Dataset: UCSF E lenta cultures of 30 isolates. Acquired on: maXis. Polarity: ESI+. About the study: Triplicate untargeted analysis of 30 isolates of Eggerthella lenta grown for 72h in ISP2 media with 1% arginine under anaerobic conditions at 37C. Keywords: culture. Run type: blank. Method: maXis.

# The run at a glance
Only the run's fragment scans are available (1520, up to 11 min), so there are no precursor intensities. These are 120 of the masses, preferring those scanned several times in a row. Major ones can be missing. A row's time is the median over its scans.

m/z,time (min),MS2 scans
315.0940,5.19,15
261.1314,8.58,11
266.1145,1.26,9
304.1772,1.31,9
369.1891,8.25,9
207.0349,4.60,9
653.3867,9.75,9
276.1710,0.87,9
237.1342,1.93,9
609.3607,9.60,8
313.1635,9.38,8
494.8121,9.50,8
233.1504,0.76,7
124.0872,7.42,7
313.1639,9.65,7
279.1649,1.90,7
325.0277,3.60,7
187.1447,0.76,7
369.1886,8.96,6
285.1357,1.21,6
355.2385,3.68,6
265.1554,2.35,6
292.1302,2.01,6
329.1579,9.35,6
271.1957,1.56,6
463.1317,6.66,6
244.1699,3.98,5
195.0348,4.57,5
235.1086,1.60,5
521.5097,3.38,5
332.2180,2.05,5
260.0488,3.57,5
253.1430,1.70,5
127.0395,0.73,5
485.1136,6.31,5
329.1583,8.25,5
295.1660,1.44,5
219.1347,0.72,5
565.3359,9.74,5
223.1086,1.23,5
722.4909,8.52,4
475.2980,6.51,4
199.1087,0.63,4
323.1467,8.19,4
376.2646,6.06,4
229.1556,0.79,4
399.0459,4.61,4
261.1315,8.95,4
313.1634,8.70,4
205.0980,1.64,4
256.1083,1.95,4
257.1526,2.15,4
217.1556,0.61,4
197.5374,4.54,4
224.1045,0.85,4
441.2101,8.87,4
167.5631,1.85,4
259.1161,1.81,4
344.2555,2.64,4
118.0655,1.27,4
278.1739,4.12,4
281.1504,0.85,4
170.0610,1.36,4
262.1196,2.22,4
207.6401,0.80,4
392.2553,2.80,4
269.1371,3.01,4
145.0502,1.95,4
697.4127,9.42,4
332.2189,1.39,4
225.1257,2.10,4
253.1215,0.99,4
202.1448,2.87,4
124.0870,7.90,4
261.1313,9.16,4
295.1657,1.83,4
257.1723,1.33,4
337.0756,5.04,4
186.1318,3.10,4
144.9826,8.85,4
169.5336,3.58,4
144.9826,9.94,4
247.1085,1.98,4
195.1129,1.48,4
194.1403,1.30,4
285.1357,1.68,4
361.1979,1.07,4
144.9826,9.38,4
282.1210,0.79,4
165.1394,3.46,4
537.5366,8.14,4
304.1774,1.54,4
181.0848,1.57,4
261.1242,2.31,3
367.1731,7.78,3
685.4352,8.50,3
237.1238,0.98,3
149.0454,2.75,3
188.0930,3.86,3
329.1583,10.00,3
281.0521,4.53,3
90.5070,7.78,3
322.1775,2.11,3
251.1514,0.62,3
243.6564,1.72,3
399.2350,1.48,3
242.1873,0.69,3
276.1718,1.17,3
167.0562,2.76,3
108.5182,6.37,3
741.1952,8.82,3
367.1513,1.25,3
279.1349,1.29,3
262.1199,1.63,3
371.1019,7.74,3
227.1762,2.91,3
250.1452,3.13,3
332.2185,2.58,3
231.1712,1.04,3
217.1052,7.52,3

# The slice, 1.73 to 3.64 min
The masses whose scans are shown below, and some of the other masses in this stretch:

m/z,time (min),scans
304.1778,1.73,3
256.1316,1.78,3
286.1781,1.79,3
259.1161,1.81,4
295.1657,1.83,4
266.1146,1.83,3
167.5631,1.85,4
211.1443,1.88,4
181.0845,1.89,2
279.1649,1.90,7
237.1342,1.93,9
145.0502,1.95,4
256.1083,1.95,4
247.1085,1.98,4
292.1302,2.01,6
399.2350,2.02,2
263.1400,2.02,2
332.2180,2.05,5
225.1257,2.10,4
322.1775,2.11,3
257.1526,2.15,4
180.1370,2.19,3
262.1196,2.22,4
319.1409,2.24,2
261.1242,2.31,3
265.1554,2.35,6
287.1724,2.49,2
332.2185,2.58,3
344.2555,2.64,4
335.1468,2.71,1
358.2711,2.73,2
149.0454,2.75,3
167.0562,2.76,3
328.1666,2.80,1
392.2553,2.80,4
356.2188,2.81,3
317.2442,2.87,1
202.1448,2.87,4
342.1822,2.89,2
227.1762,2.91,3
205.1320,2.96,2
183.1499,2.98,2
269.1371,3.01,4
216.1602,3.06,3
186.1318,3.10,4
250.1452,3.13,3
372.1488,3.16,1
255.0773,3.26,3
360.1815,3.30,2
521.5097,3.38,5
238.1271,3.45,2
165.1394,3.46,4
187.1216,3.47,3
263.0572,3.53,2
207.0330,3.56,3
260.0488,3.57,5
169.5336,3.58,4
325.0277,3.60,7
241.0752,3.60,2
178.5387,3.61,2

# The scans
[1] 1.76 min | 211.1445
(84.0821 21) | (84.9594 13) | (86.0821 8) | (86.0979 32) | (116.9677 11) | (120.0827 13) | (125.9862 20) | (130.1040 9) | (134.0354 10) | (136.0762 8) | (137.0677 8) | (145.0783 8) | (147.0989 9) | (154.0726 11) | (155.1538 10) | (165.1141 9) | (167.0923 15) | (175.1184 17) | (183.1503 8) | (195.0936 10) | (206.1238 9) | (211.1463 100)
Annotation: Tentative composition C11H19N2O2+.

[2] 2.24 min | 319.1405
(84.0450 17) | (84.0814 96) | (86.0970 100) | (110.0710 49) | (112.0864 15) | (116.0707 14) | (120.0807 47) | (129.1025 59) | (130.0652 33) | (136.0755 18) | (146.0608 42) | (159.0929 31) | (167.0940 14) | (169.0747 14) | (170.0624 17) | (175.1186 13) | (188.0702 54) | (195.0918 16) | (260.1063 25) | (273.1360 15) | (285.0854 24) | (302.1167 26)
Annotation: Tentatively Asn-Trp, NC(=O)CC(N)C(=O)NC(Cc1c[nH]c2ccccc12)C(=O)O or a related isomer (C15H18N4O4, [M+H]+). Confidence 0.51.
Chance of each structure for C15H18N4O4 [M+H]+:
  Asn-Trp, NC(=O)CC(N)C(=O)NC(Cc1c[nH]c2ccccc12)C(=O)O: 0.29
  NCC(=O)NCC(=O)NC(Cc1c[nH]c2ccccc12)C(=O)O: 0.03
  something else: 0.68
Peak assignments:
  m/z 273.1360 C14H17N4O2+ loss of CH2O2
  m/z 195.0918 C13H11N2+
  m/z 169.0747 C8H11NO3+•
  m/z 167.0940 C7H11N4O+
  m/z 159.0929 C10H11N2+
  m/z 146.0608 C9H8NO+
  m/z 136.0755 C8H10NO+
  m/z 130.0652 C9H8N+
  m/z 129.1025 C6H13N2O+
  m/z 120.0807 C8H10N+
  m/z 116.0707 C5H10NO2+
  m/z 112.0864 C5H10N3+
  m/z 110.0710 C5H8N3+
  m/z 86.0970 C5H12N+
  m/z 84.0814 C5H10N+
  m/z 84.0450 C4H6NO+

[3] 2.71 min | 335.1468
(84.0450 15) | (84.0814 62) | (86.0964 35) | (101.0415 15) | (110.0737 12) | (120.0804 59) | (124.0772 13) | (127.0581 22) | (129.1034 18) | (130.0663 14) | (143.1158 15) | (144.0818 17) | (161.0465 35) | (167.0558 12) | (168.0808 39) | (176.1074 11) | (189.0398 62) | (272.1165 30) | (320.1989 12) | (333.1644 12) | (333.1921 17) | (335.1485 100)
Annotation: Ion formula C14H27N2O3S2+; adduct and structure open. Confidence 0.94.
Peak assignments:
  m/z 335.1485 precursor
  m/z 272.1165 C13H22NOS2+ loss of CH5NO2
  m/z 189.0398 C8H13OS2+
  m/z 176.1074 C11H14NO+
  m/z 168.0808 C12H10N+
  m/z 167.0558 C6H15OS2+
  m/z 161.0465 C7H13S2+
  m/z 144.0818 C10H10N+
  m/z 130.0663 C9H8N+
  m/z 129.1034 C6H13N2O+
  m/z 127.0581 C7H11S+
  m/z 120.0804 C8H10N+
  m/z 101.0415 C5H9S+
  m/z 86.0964 C5H12N+
  m/z 84.0814 C5H10N+
  m/z 84.0450 C4H6NO+

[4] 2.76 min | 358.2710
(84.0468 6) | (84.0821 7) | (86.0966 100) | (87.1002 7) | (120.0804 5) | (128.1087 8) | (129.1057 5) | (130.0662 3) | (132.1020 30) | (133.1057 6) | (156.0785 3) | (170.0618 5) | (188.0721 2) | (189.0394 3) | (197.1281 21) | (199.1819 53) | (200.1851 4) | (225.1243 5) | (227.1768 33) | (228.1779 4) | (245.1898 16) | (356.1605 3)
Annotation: C18H36N3O4+; most likely C18H35N3O4 as [M+H]+. No structure assigned. Confidence 0.98.
Chance of each structure for C18H35N3O4 [M+H]+:
  Leu-leu-leu, CC(C)CC(N)C(=O)NC(CC(C)C)C(=O)NC(CC(C)C)C(=O)O: 0.06
  Ile-Ile-Ile, CCC(C)C(N)C(=O)NC(C(=O)NC(C(=O)O)C(C)CC)C(C)CC: 0.05
  something else: 0.89
Peak assignments:
  m/z 227.1768 C12H23N2O2+
  m/z 199.1819 C11H23N2O+
  m/z 197.1281 C10H17N2O2+
  m/z 170.0618 C11H8NO+
  m/z 132.1020 C6H14NO2+
  m/z 120.0804 C8H10N+
  m/z 86.0966 C5H12N+
  m/z 84.0821 C5H10N+

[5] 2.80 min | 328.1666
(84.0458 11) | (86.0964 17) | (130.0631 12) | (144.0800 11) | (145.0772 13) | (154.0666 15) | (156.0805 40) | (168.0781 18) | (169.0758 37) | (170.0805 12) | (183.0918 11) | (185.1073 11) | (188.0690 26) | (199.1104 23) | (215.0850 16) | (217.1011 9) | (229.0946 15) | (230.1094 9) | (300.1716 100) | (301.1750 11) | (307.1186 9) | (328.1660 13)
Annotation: C18H22N3O3+; most likely C18H21N3O3 as [M+H]+. No structure assigned. Confidence 0.77.
Chance of each structure for C18H21N3O3 [M+H]+:
  CC(C)C1NCC2c3[nH]c4ccccc4c3CC(C(=O)O)N2C1=O (in silico): 0.12
  something else: 0.88
Peak assignments:
  m/z 328.1660 precursor
  m/z 300.1716 C17H22N3O2+ loss of CO
  m/z 217.1011 C17H13+
  m/z 215.0850 C17H11+
  m/z 199.1104 C12H13N3+•
  m/z 185.1073 C12H13N2+
  m/z 183.0918 C12H11N2+
  m/z 169.0758 C11H9N2+
  m/z 168.0781 C7H10N3O2+
  m/z 156.0805 C11H10N+
  m/z 154.0666 C11H8N+
  m/z 145.0772 C9H9N2+
  m/z 86.0964 C5H12N+

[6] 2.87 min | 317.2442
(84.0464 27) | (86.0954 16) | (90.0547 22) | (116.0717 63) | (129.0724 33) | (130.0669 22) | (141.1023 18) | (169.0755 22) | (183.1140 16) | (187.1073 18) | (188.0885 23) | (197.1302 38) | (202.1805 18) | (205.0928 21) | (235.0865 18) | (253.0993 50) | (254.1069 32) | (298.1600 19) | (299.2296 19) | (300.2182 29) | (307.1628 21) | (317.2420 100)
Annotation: Mass differences fit NH3 to 300.2182. By mass alone: 116.0717 C5H10NO2+, 90.0547 C3H8NO2+. No confident formula. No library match.

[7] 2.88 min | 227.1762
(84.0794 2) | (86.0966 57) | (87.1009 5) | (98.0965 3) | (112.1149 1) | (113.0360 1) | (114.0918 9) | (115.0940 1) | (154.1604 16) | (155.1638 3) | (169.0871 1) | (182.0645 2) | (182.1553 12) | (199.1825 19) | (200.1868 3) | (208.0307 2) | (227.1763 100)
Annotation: C12H23N2O2+; most likely C12H22N2O2 as [M+H]+. No structure assigned. Confidence 0.97. Likely class: Carboxylic acids and derivatives.
Chance of each structure for C12H22N2O2 [M+H]+:
  Cyclo(L-leucyl-leucyl), CC(C)CC1NC(=O)C(CC(C)C)NC1=O: 0.51
  Cyclo-(Leu-Ile), CCC(C)C1N=C(O)C(CC(C)C)N=C1O: 0.04
  something else: 0.45
Peak assignments:
  m/z 227.1763 precursor
  m/z 199.1825 C11H23N2O+ loss of CO
  m/z 182.1553 C11H20NO+ loss of CH3NO
  m/z 154.1604 C10H20N+ loss of C2H3NO2
  m/z 114.0918 C6H12NO+
  m/z 98.0965 C6H12N+
  m/z 86.0966 C5H12N+

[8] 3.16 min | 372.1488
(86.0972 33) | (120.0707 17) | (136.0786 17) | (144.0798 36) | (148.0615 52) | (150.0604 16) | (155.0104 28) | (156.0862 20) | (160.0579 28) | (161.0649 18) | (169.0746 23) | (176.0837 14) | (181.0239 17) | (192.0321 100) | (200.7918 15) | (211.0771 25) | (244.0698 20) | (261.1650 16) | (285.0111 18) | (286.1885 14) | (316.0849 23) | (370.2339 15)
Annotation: Mass differences fit C4H8 to 316.0849. By mass alone: 86.0972 C5H12N+. No confident formula. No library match.

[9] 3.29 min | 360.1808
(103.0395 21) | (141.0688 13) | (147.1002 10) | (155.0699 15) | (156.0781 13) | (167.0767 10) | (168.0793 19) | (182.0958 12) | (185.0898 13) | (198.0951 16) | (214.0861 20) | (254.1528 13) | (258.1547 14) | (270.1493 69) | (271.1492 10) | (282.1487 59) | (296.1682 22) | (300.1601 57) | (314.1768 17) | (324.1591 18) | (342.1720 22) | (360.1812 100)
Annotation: C20H26NO5+; most likely C20H25NO5 as [M+H]+. No structure assigned. Confidence 0.93.
Peak assignments:
  m/z 360.1812 precursor
  m/z 342.1720 C20H24NO4+ loss of H2O
  m/z 324.1591 C20H22NO3+ loss of 2 H2O
  m/z 314.1768 C19H24NO3+ loss of CH2O2
  m/z 300.1601 C18H22NO3+ loss of C2H4O2
  m/z 282.1487 C18H20NO2+ loss of C2H6O3
  m/z 270.1493 C17H20NO2+ loss of C3H6O3
  m/z 254.1528 C14H22O4+•
  m/z 214.0861 C13H12NO2+
  m/z 168.0793 C9H12O3+•
  m/z 155.0699 C8H11O3+
  m/z 103.0395 C4H7O3+

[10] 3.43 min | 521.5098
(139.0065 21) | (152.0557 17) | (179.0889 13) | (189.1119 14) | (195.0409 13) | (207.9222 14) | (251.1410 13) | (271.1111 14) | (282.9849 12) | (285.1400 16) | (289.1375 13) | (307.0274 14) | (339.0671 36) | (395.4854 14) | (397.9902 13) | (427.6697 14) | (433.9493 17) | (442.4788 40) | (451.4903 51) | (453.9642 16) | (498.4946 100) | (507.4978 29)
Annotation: No confident formula. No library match.

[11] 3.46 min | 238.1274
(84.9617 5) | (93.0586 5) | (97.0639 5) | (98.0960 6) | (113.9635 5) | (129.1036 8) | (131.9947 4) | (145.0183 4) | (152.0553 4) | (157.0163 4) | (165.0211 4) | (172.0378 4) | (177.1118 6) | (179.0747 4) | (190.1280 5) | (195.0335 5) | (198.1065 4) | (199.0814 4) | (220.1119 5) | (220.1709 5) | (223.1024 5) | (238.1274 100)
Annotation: By mass alone: 129.1036 C6H13N2O+, 98.0960 C6H12N+. No confident formula. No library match.

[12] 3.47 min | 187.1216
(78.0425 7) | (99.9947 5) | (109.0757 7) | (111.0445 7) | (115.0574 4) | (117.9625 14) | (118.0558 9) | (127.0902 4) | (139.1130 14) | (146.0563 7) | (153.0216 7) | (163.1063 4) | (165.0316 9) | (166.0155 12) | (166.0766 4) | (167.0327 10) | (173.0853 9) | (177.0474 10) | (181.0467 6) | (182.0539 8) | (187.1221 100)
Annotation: Ion formula C10H16N2Na+; adduct and structure open. Another ion of the same compound would help confirm this.

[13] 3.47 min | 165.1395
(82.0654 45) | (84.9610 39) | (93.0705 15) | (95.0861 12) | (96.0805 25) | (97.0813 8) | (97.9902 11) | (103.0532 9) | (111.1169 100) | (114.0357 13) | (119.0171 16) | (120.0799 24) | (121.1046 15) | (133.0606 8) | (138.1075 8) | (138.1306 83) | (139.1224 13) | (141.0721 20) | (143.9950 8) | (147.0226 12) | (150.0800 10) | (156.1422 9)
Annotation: Ion formula C10H17N2+; adduct and structure open. A better scan would help confirm this.

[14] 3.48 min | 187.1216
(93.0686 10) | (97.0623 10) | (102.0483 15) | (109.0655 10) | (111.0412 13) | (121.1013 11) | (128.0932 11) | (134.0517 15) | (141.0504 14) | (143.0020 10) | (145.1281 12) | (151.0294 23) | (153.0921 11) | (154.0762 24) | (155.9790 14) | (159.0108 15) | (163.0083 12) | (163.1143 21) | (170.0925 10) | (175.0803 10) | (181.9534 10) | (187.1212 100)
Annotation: Tentative composition C10H16N2Na+. Another ion of the same compound would help confirm this. Much of the strong signal is not assigned to this ion.

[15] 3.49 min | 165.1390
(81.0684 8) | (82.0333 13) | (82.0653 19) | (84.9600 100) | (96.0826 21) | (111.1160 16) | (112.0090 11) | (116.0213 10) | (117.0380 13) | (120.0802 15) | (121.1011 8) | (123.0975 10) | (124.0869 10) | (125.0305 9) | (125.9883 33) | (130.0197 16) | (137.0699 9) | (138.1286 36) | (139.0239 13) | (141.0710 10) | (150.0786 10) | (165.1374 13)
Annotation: Ion formula C10H17N2+; adduct and structure open. A better scan would help confirm this. Much of the strong signal is not assigned to this ion.

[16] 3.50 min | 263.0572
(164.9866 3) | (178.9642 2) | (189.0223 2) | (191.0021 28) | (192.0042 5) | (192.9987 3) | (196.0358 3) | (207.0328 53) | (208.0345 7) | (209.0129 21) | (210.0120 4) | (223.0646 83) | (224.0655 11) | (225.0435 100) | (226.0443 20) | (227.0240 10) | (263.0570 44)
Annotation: Likely siloxane background ion. Confidence 0.95.

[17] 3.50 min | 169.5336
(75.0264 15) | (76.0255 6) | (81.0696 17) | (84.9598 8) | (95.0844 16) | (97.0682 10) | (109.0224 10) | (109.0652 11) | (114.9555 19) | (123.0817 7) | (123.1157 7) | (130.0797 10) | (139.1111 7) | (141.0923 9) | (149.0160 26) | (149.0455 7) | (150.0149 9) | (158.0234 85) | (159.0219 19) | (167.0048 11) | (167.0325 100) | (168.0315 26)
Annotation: No confident formula. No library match.

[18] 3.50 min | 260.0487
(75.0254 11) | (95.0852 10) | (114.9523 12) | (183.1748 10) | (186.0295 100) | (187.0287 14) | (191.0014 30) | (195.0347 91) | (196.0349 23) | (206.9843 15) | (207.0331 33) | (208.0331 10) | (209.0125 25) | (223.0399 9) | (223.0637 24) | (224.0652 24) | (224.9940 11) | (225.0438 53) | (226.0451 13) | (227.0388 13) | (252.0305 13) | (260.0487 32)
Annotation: Likely metal adduct ion. Confidence 0.54.

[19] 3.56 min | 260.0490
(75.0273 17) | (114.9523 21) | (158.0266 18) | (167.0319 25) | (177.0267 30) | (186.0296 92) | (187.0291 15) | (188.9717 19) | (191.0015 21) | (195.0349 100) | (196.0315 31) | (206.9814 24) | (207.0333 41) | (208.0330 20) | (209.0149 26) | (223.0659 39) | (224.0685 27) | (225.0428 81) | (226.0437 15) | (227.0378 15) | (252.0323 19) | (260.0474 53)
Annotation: Likely metal adduct ion. Confidence 0.54.

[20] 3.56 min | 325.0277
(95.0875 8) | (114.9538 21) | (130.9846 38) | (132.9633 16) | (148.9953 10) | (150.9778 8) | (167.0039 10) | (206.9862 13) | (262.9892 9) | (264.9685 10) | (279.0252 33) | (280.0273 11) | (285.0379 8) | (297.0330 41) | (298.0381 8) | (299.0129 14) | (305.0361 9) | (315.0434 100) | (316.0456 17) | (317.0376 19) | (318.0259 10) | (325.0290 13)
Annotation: Probably not a sample metabolite as such: calcium adduct ion, CaC9H17O8S+. Confidence 0.61.

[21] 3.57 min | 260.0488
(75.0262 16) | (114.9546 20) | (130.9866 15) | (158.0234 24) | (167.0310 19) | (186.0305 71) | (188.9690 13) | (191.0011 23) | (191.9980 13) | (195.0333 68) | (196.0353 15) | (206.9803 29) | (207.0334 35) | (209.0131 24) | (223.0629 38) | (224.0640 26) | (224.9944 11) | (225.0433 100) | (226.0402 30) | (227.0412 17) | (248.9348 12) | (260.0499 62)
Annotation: Likely metal adduct ion. Confidence 0.54.

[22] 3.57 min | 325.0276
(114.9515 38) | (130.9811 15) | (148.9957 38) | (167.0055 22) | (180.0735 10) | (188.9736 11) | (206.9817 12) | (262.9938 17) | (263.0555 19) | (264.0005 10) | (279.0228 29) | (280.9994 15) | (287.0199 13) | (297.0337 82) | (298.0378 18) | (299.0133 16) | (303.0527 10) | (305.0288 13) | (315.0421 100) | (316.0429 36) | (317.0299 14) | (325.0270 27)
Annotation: Probably not a sample metabolite as such: calcium adduct ion, CaC9H17O8S+. Confidence 0.61.

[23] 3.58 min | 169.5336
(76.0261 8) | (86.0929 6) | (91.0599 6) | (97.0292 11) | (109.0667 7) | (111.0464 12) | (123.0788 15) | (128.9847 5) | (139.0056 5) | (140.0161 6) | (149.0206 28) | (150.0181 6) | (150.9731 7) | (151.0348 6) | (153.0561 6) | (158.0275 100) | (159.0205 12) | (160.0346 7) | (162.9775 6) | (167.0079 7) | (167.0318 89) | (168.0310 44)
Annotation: No confident formula. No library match.

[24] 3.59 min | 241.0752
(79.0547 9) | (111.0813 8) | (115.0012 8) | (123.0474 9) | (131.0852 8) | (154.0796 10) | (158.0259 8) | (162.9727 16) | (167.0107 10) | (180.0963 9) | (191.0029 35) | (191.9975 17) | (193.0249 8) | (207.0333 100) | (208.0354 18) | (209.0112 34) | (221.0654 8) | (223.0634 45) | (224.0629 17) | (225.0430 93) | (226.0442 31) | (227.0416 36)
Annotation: Likely siloxane background ion. Confidence 0.95.

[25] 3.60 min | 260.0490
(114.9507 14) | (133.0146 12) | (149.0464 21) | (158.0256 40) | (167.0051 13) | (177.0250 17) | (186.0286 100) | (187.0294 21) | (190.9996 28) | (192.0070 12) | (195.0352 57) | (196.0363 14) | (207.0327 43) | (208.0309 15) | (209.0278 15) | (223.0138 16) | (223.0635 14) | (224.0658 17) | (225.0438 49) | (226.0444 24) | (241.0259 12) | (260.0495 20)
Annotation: Likely metal adduct ion. Confidence 0.54.

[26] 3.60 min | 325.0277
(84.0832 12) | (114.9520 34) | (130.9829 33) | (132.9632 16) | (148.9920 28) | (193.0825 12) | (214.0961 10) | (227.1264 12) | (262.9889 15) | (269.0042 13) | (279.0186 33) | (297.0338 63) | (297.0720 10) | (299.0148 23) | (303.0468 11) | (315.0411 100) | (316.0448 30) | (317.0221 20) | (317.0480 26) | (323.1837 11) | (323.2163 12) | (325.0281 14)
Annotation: Probably not a sample metabolite as such: calcium adduct ion, CaC9H17O8S+. Confidence 0.61.

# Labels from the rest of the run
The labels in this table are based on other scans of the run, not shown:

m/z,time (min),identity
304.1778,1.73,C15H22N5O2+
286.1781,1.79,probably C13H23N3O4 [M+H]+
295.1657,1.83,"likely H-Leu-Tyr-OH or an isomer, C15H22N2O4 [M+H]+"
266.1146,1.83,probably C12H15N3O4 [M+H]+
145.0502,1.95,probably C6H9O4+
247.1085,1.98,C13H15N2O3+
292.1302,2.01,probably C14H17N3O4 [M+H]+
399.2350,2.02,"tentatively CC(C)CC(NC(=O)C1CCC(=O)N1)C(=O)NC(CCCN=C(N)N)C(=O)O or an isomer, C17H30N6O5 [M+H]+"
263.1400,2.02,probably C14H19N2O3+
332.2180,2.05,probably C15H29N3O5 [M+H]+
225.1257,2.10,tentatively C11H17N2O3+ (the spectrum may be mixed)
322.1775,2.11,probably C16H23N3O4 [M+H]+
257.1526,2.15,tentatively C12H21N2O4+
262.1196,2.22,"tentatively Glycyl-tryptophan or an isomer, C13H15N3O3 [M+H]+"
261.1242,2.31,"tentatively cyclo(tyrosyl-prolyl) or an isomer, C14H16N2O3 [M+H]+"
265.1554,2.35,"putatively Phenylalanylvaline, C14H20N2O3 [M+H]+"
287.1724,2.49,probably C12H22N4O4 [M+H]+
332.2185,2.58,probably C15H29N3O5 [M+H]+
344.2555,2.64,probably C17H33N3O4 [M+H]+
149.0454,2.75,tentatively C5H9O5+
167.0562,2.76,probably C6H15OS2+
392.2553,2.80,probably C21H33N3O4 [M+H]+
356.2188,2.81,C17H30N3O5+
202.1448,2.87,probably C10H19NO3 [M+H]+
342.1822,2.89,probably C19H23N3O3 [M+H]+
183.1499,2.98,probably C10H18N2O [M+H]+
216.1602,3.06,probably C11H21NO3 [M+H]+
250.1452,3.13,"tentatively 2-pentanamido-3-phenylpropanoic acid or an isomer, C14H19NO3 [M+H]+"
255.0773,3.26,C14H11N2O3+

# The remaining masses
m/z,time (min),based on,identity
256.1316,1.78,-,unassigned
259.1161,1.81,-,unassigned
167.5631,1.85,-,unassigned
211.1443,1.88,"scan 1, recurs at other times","tentatively C11H19N2O2+ (perhaps background, or a peak's tail)"
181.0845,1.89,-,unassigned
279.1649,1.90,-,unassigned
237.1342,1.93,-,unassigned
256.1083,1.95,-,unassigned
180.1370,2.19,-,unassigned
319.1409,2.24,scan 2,"tentatively Asn-Trp or an isomer, C15H18N4O4 [M+H]+"
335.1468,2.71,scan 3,C14H27N2O3S2+
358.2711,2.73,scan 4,probably C18H35N3O4 [M+H]+
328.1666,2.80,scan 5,probably C18H21N3O3 [M+H]+
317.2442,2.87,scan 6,unassigned
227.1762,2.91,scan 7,probably C12H22N2O2 [M+H]+
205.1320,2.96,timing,probably [M+Na]+ of the molecule that gives 183.1499 (C10H18N2O)
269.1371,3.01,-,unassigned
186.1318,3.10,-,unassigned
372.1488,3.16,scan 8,unassigned
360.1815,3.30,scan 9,probably C20H25NO5 [M+H]+
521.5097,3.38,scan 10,unassigned
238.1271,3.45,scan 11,unassigned
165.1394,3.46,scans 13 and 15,probably C10H17N2+
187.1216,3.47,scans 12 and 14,probably C10H16N2Na+
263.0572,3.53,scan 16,probably a siloxane background ion
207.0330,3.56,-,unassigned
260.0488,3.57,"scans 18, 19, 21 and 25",probably a metal adduct ion
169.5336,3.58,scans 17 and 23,unassigned
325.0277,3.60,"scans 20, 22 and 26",probably a calcium adduct ion
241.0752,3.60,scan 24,probably a siloxane background ion
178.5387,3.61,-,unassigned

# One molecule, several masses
- At 2.98 min, 2 masses probably come from one molecule, C10H18N2O: 183.1499 [M+H]+ and 205.1320 [M+Na]+.